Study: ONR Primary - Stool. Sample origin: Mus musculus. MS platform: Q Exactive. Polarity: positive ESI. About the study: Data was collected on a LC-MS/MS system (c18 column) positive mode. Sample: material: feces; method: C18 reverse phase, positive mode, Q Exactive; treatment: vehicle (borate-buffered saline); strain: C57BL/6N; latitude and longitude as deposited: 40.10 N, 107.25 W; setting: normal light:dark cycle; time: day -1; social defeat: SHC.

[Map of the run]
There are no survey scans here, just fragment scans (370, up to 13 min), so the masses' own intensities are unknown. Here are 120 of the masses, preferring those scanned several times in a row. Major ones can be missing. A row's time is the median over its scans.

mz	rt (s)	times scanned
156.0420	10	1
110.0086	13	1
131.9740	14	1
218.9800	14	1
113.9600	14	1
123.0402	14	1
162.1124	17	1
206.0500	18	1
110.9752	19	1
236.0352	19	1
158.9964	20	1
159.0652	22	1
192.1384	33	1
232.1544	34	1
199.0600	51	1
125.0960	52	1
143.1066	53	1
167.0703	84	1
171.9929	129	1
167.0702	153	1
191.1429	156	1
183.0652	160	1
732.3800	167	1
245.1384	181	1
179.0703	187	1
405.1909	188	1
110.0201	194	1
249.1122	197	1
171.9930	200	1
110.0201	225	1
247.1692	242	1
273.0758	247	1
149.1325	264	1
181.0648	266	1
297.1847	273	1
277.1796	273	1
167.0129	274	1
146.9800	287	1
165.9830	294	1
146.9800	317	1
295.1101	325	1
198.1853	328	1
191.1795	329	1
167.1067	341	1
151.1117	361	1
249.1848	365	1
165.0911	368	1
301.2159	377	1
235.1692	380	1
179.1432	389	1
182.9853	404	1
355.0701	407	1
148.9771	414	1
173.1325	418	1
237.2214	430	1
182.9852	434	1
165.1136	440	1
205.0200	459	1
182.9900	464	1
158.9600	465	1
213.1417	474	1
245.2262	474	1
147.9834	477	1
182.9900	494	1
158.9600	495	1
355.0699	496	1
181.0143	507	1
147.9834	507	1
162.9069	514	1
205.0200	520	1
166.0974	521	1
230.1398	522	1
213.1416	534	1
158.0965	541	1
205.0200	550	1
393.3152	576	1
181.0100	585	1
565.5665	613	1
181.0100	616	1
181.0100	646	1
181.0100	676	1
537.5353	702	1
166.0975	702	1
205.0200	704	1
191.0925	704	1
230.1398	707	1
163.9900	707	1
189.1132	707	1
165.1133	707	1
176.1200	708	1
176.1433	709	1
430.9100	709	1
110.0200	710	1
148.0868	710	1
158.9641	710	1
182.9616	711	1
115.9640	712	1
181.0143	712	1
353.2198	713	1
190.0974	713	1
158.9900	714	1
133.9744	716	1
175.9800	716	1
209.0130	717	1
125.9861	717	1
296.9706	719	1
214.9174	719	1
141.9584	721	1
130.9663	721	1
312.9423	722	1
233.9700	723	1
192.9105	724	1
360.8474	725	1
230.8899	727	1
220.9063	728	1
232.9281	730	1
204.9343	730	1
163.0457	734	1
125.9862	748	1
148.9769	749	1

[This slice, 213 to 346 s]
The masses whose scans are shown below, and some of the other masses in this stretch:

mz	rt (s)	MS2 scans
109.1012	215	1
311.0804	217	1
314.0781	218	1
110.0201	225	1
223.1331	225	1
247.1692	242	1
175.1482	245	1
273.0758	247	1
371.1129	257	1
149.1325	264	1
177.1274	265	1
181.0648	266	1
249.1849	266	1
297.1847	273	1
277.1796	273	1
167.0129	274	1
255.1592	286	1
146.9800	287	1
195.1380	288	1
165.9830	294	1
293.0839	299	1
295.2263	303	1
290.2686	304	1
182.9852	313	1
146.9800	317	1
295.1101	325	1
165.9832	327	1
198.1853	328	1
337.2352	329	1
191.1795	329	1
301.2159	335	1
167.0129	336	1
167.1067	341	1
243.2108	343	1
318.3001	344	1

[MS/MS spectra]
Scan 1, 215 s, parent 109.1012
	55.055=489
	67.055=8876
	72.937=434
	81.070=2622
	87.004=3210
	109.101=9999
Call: Composition C8H13+; not identified further. May be an in-source fragment.

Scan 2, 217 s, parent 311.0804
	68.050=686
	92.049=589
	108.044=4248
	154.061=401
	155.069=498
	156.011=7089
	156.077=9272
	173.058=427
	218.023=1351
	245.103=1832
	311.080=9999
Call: Level 2: Sulfadimethoxine | C12H14N4O4S | [M+H]+ | COc1cc(NS(=O)(=O)c2ccc(N)cc2)nc(OC)n1. Belongs to Benzenoids > Benzene and substituted derivatives.

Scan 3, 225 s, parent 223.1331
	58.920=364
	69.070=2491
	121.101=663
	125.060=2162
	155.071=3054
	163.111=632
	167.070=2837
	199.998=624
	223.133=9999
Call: Composition C13H19O3+; not identified further.

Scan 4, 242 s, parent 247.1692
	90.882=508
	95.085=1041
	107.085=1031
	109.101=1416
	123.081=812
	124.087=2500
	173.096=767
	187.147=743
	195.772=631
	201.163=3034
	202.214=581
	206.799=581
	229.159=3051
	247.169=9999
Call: Composition C16H23O2+; not identified further.

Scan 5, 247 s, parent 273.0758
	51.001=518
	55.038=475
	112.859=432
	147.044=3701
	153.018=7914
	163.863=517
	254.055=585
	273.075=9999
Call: Tentatively naringenin, O=C1CC(c2ccc(O)cc2)Oc2cc(O)cc(O)c21 or a related isomer (C15H12O5, [M+H]+).

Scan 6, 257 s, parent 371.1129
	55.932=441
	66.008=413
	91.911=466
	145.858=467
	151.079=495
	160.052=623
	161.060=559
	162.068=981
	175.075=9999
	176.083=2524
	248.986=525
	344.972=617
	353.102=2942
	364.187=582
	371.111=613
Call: Ion C20H19O7+, likely [M+H]+ of C20H18O7; structure open. Class: Coumarinolignans.

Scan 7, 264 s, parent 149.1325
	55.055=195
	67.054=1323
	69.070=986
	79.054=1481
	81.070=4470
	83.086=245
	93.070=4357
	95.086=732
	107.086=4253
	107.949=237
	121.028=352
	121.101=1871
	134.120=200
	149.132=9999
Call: Composition C11H17+; not identified further.

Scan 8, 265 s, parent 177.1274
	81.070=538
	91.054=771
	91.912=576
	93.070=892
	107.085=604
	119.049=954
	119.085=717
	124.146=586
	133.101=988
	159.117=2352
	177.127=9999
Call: Composition C12H17O+; not identified further.
Ranked candidates for C12H16O [M+H]+:
- 0.24 tetracyclo[5.4.1.04,12.09,12]dodecan-6-one, O=C1CC2CCC3CCC4CC1C324
- 0.76 other

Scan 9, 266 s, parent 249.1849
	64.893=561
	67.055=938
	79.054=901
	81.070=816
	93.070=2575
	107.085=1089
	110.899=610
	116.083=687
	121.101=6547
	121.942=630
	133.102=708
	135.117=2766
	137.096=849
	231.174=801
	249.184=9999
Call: Composition C16H25O2+; not identified further.

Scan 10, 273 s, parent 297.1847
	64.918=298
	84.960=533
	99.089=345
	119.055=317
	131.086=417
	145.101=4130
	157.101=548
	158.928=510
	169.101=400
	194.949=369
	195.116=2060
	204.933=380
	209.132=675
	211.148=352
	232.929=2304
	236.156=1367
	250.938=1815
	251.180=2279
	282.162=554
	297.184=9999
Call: Ion formula probably C20H25O2+.
Ranked candidates for C20H26O3 [M+H-H2O]+:
- 0.06 Aquilarabietic acid H, C=C(C)c1ccc2c(c1)C(O)CC1C(C)(C(=O)O)CCCC21C
- 0.04 CC1=C(C(=O)O)CCC2(C)c3ccc(C(C)(C)O)cc3CCC12
- 0.90 other

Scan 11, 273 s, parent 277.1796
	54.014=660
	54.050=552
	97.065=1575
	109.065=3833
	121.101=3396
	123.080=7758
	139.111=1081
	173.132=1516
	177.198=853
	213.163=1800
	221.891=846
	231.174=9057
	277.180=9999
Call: Composition C17H25O3+; not identified further.

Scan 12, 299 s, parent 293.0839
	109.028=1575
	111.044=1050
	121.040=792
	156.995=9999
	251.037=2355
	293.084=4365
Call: C15H16O4S, seen as [M+H]+; assigned to 4-((4-Isopropoxyphenyl)sulfonyl)phenol, CC(C)Oc1ccc(S(=O)(=O)c2ccc(O)cc2)cc1. Class: Benzene and substituted derivatives.
Ranked candidates for C15H16O4S [M+H]+:
- 0.91 4-((4-Isopropoxyphenyl)sulfonyl)phenol, CC(C)Oc1ccc(S(=O)(=O)c2ccc(O)cc2)cc1
- 0.09 other

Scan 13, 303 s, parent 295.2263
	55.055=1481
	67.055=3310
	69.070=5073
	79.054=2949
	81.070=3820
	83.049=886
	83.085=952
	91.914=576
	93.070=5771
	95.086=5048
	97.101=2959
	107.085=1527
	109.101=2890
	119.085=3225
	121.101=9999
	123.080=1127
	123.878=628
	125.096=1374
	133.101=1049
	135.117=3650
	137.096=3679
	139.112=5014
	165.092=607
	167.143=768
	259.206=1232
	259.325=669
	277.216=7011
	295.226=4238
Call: Composition C18H31O3+; not identified further.

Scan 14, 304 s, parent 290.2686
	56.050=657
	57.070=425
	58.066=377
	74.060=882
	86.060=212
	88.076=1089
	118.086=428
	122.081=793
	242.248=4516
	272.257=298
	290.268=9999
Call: Ion C16H36NO3+, likely [M+H]+ of C16H35NO3; structure open. Class: Organonitrogen compounds.
Ranked candidates for C16H35NO3 [M+H]+:
- 0.49 N,N-bis(2-hydroxyethyl)dodecan-1-amine oxide, CCCCCCCCCCCC[N+]([O-])(CCO)CCO
- 0.51 other

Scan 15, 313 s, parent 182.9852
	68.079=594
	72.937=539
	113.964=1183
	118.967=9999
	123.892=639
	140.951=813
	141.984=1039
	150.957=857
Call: Likely inorganic or metal-containing ion.

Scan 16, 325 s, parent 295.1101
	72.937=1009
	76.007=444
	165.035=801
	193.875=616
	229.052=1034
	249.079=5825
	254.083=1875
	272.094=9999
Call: Probably not a sample metabolite as such: iron adduct ion, FeC13H23N2O2+.

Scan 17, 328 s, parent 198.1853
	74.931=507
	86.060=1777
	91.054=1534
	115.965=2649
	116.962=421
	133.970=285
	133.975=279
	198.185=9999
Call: Composition C12H24NO+; not identified further.

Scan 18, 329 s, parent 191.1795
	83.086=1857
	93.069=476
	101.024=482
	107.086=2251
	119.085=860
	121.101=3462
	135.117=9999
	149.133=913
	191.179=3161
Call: Composition C14H23+; not identified further.

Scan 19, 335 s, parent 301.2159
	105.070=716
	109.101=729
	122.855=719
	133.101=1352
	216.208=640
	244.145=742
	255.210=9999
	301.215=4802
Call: Composition C20H29O2+; not identified further.

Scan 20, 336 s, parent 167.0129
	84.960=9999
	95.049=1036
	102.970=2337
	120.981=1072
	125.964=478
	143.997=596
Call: Likely inorganic or metal-containing ion.

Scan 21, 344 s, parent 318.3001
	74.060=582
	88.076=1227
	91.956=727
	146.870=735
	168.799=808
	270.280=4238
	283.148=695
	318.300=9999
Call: Ion C18H40NO3+, likely [M+H]+ of C18H39NO3; structure open.

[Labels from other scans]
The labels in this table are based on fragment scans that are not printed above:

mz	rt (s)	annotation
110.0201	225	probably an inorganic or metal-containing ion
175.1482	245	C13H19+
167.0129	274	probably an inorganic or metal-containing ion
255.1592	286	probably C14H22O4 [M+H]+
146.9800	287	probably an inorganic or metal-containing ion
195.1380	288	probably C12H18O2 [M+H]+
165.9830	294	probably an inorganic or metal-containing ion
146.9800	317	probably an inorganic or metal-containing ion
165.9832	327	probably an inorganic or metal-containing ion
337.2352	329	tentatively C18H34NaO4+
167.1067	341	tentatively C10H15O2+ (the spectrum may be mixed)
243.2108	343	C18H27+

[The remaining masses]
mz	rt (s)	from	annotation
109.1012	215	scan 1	C8H13+
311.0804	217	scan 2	putatively Sulfadimethoxine, C12H14N4O4S [M+H]+, often an added standard
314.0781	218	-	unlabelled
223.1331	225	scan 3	C13H19O3+
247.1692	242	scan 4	C16H23O2+
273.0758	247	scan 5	tentatively naringenin or an isomer, C15H12O5 [M+H]+
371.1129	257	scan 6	probably C20H18O7 [M+H]+
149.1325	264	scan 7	C11H17+
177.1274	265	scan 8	C12H17O+
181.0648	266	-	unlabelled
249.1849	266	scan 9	C16H25O2+
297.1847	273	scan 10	tentatively C20H25O2+
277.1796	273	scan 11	C17H25O3+
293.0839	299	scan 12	4-((4-Isopropoxyphenyl)sulfonyl)phenol, C15H16O4S [M+H]+, usually a lab contaminant
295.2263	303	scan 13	C18H31O3+
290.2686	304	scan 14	probably C16H35NO3 [M+H]+
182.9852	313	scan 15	probably an inorganic or metal-containing ion
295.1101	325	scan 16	probably an iron adduct ion
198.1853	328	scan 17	probably C12H24NO+
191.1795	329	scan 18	C14H23+
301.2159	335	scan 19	C20H29O2+
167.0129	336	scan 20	probably an inorganic or metal-containing ion
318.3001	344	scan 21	probably C18H39NO3 [M+H]+